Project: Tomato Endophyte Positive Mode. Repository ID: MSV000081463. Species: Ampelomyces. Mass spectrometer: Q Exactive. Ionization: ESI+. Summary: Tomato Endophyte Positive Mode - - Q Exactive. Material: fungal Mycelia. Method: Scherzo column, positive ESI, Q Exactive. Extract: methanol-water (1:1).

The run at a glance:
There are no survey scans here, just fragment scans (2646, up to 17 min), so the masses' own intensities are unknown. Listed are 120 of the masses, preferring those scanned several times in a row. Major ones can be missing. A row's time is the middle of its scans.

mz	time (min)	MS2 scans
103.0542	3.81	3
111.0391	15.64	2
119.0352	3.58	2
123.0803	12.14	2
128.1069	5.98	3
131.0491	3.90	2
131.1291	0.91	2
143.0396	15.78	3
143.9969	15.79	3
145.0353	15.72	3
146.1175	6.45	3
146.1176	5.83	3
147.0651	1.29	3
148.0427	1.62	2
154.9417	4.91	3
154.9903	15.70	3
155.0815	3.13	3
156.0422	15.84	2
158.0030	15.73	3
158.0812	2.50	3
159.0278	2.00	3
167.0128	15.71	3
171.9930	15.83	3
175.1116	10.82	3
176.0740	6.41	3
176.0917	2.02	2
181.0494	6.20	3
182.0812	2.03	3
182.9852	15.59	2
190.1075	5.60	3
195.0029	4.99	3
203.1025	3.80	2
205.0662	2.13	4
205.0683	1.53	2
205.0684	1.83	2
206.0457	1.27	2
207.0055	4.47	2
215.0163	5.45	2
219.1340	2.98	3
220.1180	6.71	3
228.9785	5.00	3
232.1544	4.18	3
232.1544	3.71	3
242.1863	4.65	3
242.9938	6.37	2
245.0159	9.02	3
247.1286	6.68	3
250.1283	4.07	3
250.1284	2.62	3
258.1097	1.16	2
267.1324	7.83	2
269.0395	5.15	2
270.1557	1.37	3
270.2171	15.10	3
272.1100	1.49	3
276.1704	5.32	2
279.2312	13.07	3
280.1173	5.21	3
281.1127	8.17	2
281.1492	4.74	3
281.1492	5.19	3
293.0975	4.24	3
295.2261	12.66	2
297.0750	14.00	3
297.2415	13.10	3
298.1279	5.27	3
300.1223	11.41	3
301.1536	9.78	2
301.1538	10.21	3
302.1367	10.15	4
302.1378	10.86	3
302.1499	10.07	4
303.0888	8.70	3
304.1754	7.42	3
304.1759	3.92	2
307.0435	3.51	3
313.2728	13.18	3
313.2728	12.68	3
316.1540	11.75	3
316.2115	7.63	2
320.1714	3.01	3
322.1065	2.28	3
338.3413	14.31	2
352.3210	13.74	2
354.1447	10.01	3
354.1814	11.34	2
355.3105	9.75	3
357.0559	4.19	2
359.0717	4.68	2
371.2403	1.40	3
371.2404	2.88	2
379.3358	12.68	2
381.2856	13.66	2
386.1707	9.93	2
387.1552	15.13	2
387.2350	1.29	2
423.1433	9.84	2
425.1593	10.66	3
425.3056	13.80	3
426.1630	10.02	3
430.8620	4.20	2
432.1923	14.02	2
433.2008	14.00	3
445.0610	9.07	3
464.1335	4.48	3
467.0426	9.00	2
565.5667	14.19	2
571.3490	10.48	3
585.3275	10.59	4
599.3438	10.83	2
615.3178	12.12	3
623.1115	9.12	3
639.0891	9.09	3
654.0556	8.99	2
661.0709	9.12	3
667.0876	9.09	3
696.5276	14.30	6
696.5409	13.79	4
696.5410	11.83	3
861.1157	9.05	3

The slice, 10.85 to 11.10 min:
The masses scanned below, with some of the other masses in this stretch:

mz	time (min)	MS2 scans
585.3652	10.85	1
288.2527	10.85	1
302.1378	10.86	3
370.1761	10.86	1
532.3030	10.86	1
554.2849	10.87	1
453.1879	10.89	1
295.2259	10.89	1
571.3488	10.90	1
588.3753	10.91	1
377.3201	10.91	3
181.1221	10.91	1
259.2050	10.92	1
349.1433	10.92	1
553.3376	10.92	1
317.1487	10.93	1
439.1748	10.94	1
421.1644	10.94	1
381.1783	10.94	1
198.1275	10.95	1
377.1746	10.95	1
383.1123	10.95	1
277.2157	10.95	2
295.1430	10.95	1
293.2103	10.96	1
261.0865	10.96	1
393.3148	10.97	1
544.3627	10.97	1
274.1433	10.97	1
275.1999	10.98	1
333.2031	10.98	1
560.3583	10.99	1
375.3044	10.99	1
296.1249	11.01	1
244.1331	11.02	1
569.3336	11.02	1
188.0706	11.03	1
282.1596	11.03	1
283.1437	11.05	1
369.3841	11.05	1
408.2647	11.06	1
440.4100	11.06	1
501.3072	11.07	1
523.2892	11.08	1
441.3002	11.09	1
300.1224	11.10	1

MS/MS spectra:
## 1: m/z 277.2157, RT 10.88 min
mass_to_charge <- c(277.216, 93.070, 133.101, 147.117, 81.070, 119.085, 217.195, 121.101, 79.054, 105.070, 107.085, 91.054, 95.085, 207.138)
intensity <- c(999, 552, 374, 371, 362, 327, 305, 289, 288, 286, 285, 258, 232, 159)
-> Ion formula C18H29O2+; adduct and structure open. (p = 1.00).
Peak formulas, by exact mass: 277.216: C18H29O2+ precursor; 217.195: C16H25+; 207.138: C13H19O2+; 147.117: C11H15+; 133.101: C10H13+; 121.101: C9H13+; 119.085: C9H11+; 107.085: C8H11+; 105.070: C8H9+; 95.085: C7H11+; 93.070: C7H9+; 91.054: C7H7+; 81.070: C6H9+; 79.054: C6H7+

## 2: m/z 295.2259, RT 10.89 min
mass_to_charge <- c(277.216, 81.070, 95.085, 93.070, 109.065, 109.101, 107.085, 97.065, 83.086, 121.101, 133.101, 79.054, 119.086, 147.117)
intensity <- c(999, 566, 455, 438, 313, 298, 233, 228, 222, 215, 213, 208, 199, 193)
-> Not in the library, but it fragments like FA 18:2;O offset by -2.0157 = -H2. So [M+H]+ of C18H30O3. The formula is firmer than the structure.
Peak formulas, by exact mass: 277.216: C18H29O2+; 147.117: C11H15+; 133.101: C10H13+; 121.101: C9H13+; 119.086: C9H11+; 109.101: C8H13+; 109.065: C7H9O+; 107.085: C8H11+; 97.065: C6H9O+; 95.085: C7H11+; 93.070: C7H9+; 83.086: C6H11+; 81.070: C6H9+; 79.054: C6H7+

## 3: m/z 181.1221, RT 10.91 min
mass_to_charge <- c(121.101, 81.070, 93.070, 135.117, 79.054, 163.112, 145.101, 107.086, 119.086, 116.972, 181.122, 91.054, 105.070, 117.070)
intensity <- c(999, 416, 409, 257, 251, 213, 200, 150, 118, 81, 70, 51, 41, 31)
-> C11H17O2+; most likely C11H16O2 as [M+H]+. No structure assigned. (p = 0.88).
Peak formulas, by exact mass: 181.122: C11H17O2+ precursor; 163.112: C11H15O+; 145.101: C11H13+; 135.117: C10H15+; 121.101: C9H13+; 119.086: C9H11+; 107.086: C8H11+; 105.070: C8H9+; 93.070: C7H9+; 91.054: C7H7+; 81.070: C6H9+; 79.054: C6H7+

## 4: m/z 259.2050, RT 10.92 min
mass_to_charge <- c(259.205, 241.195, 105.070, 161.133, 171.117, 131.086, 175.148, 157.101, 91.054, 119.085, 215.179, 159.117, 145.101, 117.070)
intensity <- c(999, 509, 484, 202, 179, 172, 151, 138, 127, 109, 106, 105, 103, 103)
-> Appears at about the same time as scan 2, and the two masses fit one molecule, C18H30O3, as [M+H]+ there and [M+H-2H2O]+ here. So this ion is probably C18H27O+.
Peak formulas, by exact mass: 259.205: C18H27O+ precursor; 241.195: C18H25+; 215.179: C16H23+; 175.148: C13H19+; 171.117: C13H15+; 161.133: C12H17+; 159.117: C12H15+; 157.101: C12H13+; 145.101: C11H13+; 131.086: C10H11+; 119.085: C9H11+; 117.070: C9H9+; 105.070: C8H9+; 91.054: C7H7+

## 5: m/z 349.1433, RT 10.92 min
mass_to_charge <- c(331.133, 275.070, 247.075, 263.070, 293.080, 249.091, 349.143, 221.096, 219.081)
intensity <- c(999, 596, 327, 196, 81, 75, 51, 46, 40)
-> Ion formula C22H21O4+; adduct and structure open. (p = 0.98).
Peak formulas, by exact mass: 349.143: C22H21O4+ precursor; 331.133: C22H19O3+; 293.080: C18H13O4+; 275.070: C18H11O3+; 263.070: C17H11O3+; 249.091: C17H13O2+; 247.075: C17H11O2+; 221.096: C16H13O+; 219.081: C16H11O+

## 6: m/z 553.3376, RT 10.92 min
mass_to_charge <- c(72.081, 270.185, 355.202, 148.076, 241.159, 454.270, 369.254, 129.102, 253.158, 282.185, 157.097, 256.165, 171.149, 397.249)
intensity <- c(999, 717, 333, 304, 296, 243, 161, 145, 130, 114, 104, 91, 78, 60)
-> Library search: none. Tentative formulas, best first: C31H45N4O5+, score 0.12. Fragments with one fitting formula: 171.149 C9H19N2O+, 157.097 C7H13N2O2+, 129.102 C6H13N2O+, 72.081 C4H10N+.

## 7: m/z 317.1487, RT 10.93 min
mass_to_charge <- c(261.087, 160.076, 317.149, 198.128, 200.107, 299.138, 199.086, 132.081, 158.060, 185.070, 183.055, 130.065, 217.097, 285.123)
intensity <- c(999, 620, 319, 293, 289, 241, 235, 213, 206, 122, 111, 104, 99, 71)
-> C17H21N2O4+; most likely C17H20N2O4 as [M+H]+. No structure assigned. (p = 0.82).
Peak formulas, by exact mass: 317.149: C17H21N2O4+ precursor; 299.138: C17H19N2O3+; 285.123: C16H17N2O3+; 261.087: C13H13N2O4+; 217.097: C12H13N2O2+; 200.107: C13H14NO+; 199.086: C12H11N2O+; 198.128: C14H16N+; 185.070: C11H9N2O+; 183.055: C11H7N2O+; 160.076: C10H10NO+; 158.060: C10H8NO+; 132.081: C9H10N+; 130.065: C9H8N+

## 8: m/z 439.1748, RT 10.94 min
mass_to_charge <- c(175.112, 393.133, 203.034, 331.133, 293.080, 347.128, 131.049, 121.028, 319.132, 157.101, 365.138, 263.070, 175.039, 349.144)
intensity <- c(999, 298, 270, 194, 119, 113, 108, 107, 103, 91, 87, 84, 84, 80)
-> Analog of Butyrolactone I (COC(=O)C1(Cc2ccc(O)c(CC=C(C)C)c2)OC(=O)C(=O)C1c1ccc(O)cc1); mass difference +14.0157, +CH2. Ion C25H27O7+, neutral C25H26O7. Most simply one more CH2 (methylated form or homolog), position undetermined.
Peak formulas, by exact mass: 393.133: C23H21O6+; 365.138: C22H21O5+; 349.144: C22H21O4+; 347.128: C22H19O4+; 331.133: C22H19O3+; 319.132: C21H19O3+; 293.080: C18H13O4+; 263.070: C17H11O3+; 203.034: C11H7O4+; 175.112: C12H15O+; 175.039: C10H7O3+; 157.101: C12H13+; 131.049: C9H7O+; 121.028: C7H5O2+

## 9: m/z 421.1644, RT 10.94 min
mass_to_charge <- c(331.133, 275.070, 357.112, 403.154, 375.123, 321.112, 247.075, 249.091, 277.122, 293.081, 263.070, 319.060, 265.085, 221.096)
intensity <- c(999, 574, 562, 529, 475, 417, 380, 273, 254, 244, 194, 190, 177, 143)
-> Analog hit: Butyrolactone I | COC(=O)C1(Cc2ccc(O)c(CC=C(C)C)c2)OC(=O)C(O)=C1c1ccc(O)cc1 | [M+H-H2O]+ | delta +14.0157 | +CH2. Ion formula C25H25O6+. The scaffold is a hypothesis.
Peak formulas, by exact mass: 403.154: C25H23O5+; 375.123: C23H19O5+; 357.112: C23H17O4+; 331.133: C22H19O3+; 321.112: C20H17O4+; 319.060: C19H11O5+; 277.122: C19H17O2+; 275.070: C18H11O3+; 263.070: C17H11O3+; 249.091: C17H13O2+; 247.075: C17H11O2+; 221.096: C16H13O+

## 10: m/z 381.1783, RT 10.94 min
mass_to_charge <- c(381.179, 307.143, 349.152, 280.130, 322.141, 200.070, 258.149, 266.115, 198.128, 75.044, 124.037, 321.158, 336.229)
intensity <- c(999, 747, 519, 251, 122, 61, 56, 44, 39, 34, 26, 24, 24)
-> Best ion formula, uncertain: C20H26N2NaO4+. (p = 0.55).
Peak formulas, by exact mass: 381.179: C20H26N2NaO4+ precursor; 349.152: C19H22N2NaO3+; 322.141: C18H21NNaO3+; 307.143: C19H19N2O2+; 280.130: C16H19NNaO2+; 266.115: C15H17NNaO2+; 258.149: C16H20NO2+; 200.070: C12H10NO2+; 198.128: C14H16N+; 75.044: C3H7O2+

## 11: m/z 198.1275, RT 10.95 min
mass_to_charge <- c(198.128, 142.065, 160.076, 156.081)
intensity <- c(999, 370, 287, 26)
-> Ion formula C14H16N+; adduct and structure open. (p = 0.99).
Peak formulas, by exact mass: 198.128: C14H16N+ precursor; 156.081: C11H10N+; 142.065: C10H8N+

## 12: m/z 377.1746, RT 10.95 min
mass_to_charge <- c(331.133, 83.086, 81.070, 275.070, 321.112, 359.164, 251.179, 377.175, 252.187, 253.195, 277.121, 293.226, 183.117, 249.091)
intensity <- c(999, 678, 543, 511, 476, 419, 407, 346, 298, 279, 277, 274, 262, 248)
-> Precursor ion composition C24H25O4+; no structure assigned.
Peak formulas, by exact mass: 377.175: C24H25O4+ precursor; 359.164: C24H23O3+; 331.133: C22H19O3+; 321.112: C20H17O4+; 277.121: C19H17O2+; 275.070: C18H11O3+; 249.091: C17H13O2+; 183.117: C14H15+; 83.086: C6H11+; 81.070: C6H9+

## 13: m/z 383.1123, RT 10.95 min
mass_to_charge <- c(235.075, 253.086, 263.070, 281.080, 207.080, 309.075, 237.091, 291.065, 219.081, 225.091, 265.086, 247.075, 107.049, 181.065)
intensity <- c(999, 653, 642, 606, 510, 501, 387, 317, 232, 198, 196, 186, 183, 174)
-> Ion formula C21H19O7+; adduct and structure open. (p = 0.97).
Peak formulas, by exact mass: 309.075: C18H13O5+; 291.065: C18H11O4+; 281.080: C17H13O4+; 265.086: C17H13O3+; 263.070: C17H11O3+; 253.086: C16H13O3+; 247.075: C17H11O2+; 237.091: C16H13O2+; 235.075: C16H11O2+; 225.091: C15H13O2+; 219.081: C16H11O+; 207.080: C15H11O+; 181.065: C13H9O+; 107.049: C7H7O+

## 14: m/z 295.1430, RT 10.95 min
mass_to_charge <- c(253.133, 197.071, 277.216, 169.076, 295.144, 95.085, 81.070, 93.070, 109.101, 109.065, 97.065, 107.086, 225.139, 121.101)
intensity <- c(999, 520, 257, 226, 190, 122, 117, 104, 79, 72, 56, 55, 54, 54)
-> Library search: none. Tentative formulas, best first: C18H19N2O2+, score 0.11. Mass differences fit C2H2O to 253.133. Fragments with one fitting formula: 121.101 C9H13+, 109.101 C8H13+, 109.065 C7H9O+, 107.086 C8H11+, 97.065 C6H9O+, 95.085 C7H11+, 93.070 C7H9+, 81.070 C6H9+.

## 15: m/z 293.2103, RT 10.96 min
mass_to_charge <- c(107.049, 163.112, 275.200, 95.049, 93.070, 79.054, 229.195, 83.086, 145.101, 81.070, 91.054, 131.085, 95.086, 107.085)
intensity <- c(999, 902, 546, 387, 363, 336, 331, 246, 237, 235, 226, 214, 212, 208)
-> Ion formula C18H29O3+; adduct and structure open. (p = 1.00).
Peak formulas, by exact mass: 275.200: C18H27O2+; 229.195: C17H25+; 163.112: C11H15O+; 145.101: C11H13+; 131.085: C10H11+; 107.085: C8H11+; 107.049: C7H7O+; 95.086: C7H11+; 95.049: C6H7O+; 93.070: C7H9+; 91.054: C7H7+; 83.086: C6H11+; 81.070: C6H9+; 79.054: C6H7+

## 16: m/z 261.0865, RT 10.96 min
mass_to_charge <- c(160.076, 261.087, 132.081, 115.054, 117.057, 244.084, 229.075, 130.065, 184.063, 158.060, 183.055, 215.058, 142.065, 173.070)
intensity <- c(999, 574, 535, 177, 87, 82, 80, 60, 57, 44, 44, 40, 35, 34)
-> Ion formula C13H13N2O4+; adduct and structure open. (p = 0.93).
Peak formulas, by exact mass: 261.087: C13H13N2O4+ precursor; 183.055: C11H7N2O+; 160.076: C10H10NO+; 158.060: C10H8NO+; 132.081: C9H10N+; 130.065: C9H8N+; 115.054: C9H7+

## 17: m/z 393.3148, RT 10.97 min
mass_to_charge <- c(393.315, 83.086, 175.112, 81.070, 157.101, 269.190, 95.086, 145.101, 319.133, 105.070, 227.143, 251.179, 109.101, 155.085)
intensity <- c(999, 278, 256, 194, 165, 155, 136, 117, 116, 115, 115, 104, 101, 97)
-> Ion formula C28H41O+; adduct and structure open. (p = 0.91). Class: Steroids and steroid derivatives.
Peak formulas, by exact mass: 393.315: C28H41O+ precursor; 269.190: C19H25O+; 251.179: C19H23+; 227.143: C16H19O+; 175.112: C12H15O+; 157.101: C12H13+; 155.085: C12H11+; 145.101: C11H13+; 109.101: C8H13+; 105.070: C8H9+; 95.086: C7H11+; 83.086: C6H11+; 81.070: C6H9+

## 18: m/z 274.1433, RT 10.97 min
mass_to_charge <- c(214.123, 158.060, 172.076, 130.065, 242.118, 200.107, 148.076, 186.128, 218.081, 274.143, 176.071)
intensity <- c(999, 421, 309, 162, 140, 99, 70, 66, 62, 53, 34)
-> C16H20NO3+; most likely C16H19NO3 as [M+H]+. No structure assigned. (p = 0.77).
Peak formulas, by exact mass: 274.143: C16H20NO3+ precursor; 242.118: C15H16NO2+; 218.081: C12H12NO3+; 214.123: C14H16NO+; 200.107: C13H14NO+; 186.128: C13H16N+; 172.076: C11H10NO+; 158.060: C10H8NO+; 148.076: C9H10NO+; 130.065: C9H8N+
Candidates for C16H19NO3 [M+H]+, with the chance of each: C=CC(C)(C)C1(CC(=O)OC)C(=O)Nc2ccccc21: 0.08; COC(=O)CC1(CC=C(C)C)C(=O)Nc2ccccc21 (in silico): 0.06; Chaetoindolin A, CC(=O)CC1(O)C(=O)Nc2ccc(CC=C(C)C)cc21: 0.04; something else: 0.82

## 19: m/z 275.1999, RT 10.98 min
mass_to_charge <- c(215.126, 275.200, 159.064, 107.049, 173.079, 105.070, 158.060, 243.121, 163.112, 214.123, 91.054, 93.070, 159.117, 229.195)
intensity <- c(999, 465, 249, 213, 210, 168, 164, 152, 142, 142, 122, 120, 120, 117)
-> Ion formula C18H27O2+; adduct and structure open. Some main peaks are unassigned, so the spectrum may be mixed.

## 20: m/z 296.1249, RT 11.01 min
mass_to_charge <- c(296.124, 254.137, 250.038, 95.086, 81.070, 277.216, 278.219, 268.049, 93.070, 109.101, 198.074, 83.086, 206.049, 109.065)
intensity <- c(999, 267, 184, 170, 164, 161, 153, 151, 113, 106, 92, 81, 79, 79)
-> Elutes with scan 18, and the two masses fit one molecule, C16H19NO3, as [M+H]+ there and [M+Na]+ here. That would make the ion C16H19NNaO3+.
Peak formulas, by exact mass: 296.124: C16H19NNaO3+ precursor; 109.101: C8H13+; 109.065: C7H9O+; 95.086: C7H11+; 93.070: C7H9+; 83.086: C6H11+; 81.070: C6H9+

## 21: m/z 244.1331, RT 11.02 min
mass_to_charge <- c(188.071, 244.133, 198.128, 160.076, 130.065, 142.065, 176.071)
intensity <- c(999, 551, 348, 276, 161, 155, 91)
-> C15H18NO2+; most likely C15H17NO2 as [M+H]+. No structure assigned. (p = 0.96).
Peak formulas, by exact mass: 244.133: C15H18NO2+ precursor; 198.128: C14H16N+; 188.071: C11H10NO2+; 176.071: C10H10NO2+; 160.076: C10H10NO+; 142.065: C10H8N+; 130.065: C9H8N+

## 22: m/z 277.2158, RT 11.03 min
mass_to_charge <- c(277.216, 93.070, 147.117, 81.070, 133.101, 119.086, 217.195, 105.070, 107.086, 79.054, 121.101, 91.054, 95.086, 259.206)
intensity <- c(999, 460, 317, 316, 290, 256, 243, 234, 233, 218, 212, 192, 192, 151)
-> Ion formula C18H29O2+; adduct and structure open. (p = 1.00).
Peak formulas, by exact mass: 277.216: C18H29O2+ precursor; 259.206: C18H27O+; 217.195: C16H25+; 147.117: C11H15+; 133.101: C10H13+; 121.101: C9H13+; 119.086: C9H11+; 107.086: C8H11+; 105.070: C8H9+; 95.086: C7H11+; 93.070: C7H9+; 91.054: C7H7+; 81.070: C6H9+; 79.054: C6H7+

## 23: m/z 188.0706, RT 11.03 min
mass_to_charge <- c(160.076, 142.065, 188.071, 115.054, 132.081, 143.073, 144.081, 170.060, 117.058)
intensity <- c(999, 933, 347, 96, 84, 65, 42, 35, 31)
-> Ion formula C11H10NO2+; adduct and structure open. (p = 1.00).
Peak formulas, by exact mass: 188.071: C11H10NO2+ precursor; 160.076: C10H10NO+; 144.081: C10H10N+; 142.065: C10H8N+; 132.081: C9H10N+; 115.054: C9H7+

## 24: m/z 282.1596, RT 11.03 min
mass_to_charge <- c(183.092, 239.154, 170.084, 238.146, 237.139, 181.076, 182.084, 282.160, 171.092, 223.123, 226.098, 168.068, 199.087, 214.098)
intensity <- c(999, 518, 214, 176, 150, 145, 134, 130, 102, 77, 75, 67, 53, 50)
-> C17H20N3O+; most likely C17H19N3O as [M+H]+. No structure assigned. (p = 0.93).
Peak formulas, by exact mass: 282.160: C17H20N3O+ precursor; 239.154: C16H19N2+; 238.146: C16H18N2+•; 237.139: C16H17N2+; 226.098: C13H12N3O+; 223.123: C15H15N2+; 214.098: C12H12N3O+; 199.087: C12H11N2O+; 183.092: C12H11N2+; 182.084: C12H10N2+•; 181.076: C12H9N2+; 171.092: C11H11N2+; 170.084: C11H10N2+•
Candidates for C17H19N3O [M+H]+, with the chance of each: CC12CCC(C(N)=O)(c3nc4ccccc4nc31)C2(C)C: 0.15; CC1(C)CCc2c(-c3ccc4c(c3)CNC4=O)n[nH]c2C1: 0.05; something else: 0.80

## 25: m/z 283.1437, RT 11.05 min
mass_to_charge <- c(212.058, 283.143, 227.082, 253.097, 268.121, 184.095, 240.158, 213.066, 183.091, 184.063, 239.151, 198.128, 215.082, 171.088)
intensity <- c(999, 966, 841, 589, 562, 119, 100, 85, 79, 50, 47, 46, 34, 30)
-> Best ion formula, uncertain: C17H19N2O2+. (p = 0.69).
Peak formulas, by exact mass: 283.143: C17H19N2O2+ precursor; 268.121: C16H16N2O2+•; 253.097: C15H13N2O2+; 227.082: C13H11N2O2+; 213.066: C12H9N2O2+; 212.058: C12H8N2O2+•; 198.128: C14H16N+; 183.091: C12H11N2+

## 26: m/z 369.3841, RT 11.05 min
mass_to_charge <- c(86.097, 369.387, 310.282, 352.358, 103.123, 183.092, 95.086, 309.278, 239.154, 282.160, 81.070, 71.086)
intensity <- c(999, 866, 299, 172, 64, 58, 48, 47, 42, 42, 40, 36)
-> C23H48N2O, [M+H]+: CCCCCCCCCCCCCCCCCC(=O)NCCCCCN or an isomer (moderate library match). Branching and double-bond position are not determined by this spectrum.
Peak formulas, by exact mass: 369.387: C23H49N2O+ precursor; 352.358: C23H46NO+; 103.123: C5H15N2+; 95.086: C7H11+; 86.097: C5H12N+

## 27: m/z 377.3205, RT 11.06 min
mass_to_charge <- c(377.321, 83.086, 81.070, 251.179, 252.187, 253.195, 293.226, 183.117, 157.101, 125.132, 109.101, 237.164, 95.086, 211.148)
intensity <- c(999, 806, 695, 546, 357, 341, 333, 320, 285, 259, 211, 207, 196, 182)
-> Ion formula C28H41+; adduct and structure open. (p = 0.94).
Peak formulas, by exact mass: 377.321: C28H41+ precursor; 293.226: C22H29+; 253.195: C19H25+; 252.187: C19H24+•; 251.179: C19H23+; 237.164: C18H21+; 211.148: C16H19+; 183.117: C14H15+; 157.101: C12H13+; 125.132: C9H17+; 109.101: C8H13+; 95.086: C7H11+; 83.086: C6H11+; 81.070: C6H9+
Candidates, with the chance of each: CC(C)C(C)C=CC(C)C1CCC2C3=CC=C4C=CCCC4(C)C3=CCC21C as [M+H]+: 0.10; 1alpha-hydroxyvitamin D2, C=C1C(=CC=C2CCCC3(C)C2CCC3C(C)C=CC(C)C(C)C)CC(O)CC1O as [M+H-2H2O]+: 0.03; something else: 0.87

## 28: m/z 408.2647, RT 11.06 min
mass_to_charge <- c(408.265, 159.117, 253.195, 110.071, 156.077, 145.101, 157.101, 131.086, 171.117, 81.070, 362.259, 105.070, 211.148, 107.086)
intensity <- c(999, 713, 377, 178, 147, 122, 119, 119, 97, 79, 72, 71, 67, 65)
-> Best formula C25H33N3O2 as [M+H]+; not identified further.
Peak formulas, by exact mass: 408.265: C25H34N3O2+ precursor; 362.259: C24H32N3+; 253.195: C19H25+; 211.148: C16H19+; 171.117: C13H15+; 159.117: C12H15+; 157.101: C12H13+; 156.077: C6H10N3O2+; 145.101: C11H13+; 131.086: C10H11+; 110.071: C5H8N3+; 107.086: C8H11+; 105.070: C8H9+; 81.070: C6H9+

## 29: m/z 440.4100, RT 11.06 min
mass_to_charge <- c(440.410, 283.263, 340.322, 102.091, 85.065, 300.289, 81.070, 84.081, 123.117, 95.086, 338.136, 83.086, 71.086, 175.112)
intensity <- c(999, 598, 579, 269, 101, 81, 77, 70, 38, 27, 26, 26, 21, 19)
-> C27H54NO3+; most likely C27H53NO3 as [M+H]+. No structure assigned. (p = 0.96).
Peak formulas, by exact mass: 440.410: C27H54NO3+ precursor; 340.322: C21H42NO2+; 300.289: C18H38NO2+; 283.263: C18H35O2+; 123.117: C9H15+; 102.091: C5H12NO+; 95.086: C7H11+; 85.065: C5H9O+; 84.081: C5H10N+; 83.086: C6H11+; 81.070: C6H9+
Candidates for C27H53NO3 [M+H]+, with the chance of each: CCCCCCCCCCCCCCCC(=O)OCCN1C(C)(C)CC(O)CC1(C)C (in silico): 0.20; something else: 0.80

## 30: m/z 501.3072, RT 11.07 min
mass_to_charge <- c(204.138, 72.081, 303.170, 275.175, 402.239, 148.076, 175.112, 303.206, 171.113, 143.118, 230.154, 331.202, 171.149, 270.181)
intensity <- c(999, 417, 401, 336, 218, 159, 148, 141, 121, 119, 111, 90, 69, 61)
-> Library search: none. Tentative formulas, best first: C27H41N4O5+, score 0.23. Fragments with one fitting formula: 171.149 C9H19N2O+, 171.113 C8H15N2O2+, 143.118 C7H15N2O+, 72.081 C4H10N+.

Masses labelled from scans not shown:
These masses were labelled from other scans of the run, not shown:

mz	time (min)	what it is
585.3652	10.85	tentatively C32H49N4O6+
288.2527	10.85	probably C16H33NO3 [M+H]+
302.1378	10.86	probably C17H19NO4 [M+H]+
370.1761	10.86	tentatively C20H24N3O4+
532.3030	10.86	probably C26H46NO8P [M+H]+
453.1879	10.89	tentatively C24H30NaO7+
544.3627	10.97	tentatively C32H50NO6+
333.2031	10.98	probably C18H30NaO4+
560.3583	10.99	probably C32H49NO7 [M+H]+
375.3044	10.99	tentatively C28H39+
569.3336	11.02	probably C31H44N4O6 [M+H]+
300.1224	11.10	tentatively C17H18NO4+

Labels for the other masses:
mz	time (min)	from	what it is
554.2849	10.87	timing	probably [M+Na]+ of the molecule that gives 532.3030 (C26H46NO8P)
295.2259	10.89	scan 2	probably C18H30O3 [M+H]+
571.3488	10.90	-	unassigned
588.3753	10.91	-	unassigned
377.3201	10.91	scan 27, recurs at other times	C28H41+ (perhaps background, or a peak's tail)
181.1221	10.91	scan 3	probably C11H16O2 [M+H]+
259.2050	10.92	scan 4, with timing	probably [M+H-2H2O]+ of the molecule that gives 295.2259 (C18H30O3)
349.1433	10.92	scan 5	C22H21O4+
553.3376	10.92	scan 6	unassigned
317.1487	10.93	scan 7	probably C17H20N2O4 [M+H]+
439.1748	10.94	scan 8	C25H27O7+
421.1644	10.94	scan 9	C25H25O6+
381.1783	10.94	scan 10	tentatively C20H26N2NaO4+
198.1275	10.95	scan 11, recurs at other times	C14H16N+ (perhaps background, or a peak's tail)
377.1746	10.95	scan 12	C24H25O4+
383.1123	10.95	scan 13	C21H19O7+
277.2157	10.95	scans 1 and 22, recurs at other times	C18H29O2+ (perhaps background, or a peak's tail)
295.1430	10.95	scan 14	unassigned
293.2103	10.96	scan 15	C18H29O3+
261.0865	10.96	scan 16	C13H13N2O4+
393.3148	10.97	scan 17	C28H41O+
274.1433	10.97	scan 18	probably C16H19NO3 [M+H]+
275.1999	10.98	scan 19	probably C18H27O2+ (the spectrum may be mixed)
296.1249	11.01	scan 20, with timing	probably [M+Na]+ of the molecule that gives 274.1433 (C16H19NO3)
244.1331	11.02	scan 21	probably C15H17NO2 [M+H]+
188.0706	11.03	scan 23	C11H10NO2+
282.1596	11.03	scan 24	probably C17H19N3O [M+H]+
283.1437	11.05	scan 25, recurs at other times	tentatively C17H19N2O2+ (perhaps background, or a peak's tail)
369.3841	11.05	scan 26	tentatively CCCCCCCCCCCCCCCCCC(=O)NCCCCCN or an isomer, C23H48N2O [M+H]+, usually a lab contaminant
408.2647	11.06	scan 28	probably C25H33N3O2 [M+H]+
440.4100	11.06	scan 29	probably C27H53NO3 [M+H]+
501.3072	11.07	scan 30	unassigned
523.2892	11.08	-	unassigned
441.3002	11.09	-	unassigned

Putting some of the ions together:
- At 10.86 min, 2 masses probably come from one molecule, C26H46NO8P: 532.3030 [M+H]+ and 554.2849 [M+Na]+.
- At 10.89 min, 2 masses probably come from one molecule, C18H30O3: 295.2259 [M+H]+ and 259.2050 [M+H-2H2O]+.
- At 10.97 min, 2 masses probably come from one molecule, C16H19NO3: 274.1433 [M+H]+ and 296.1249 [M+Na]+.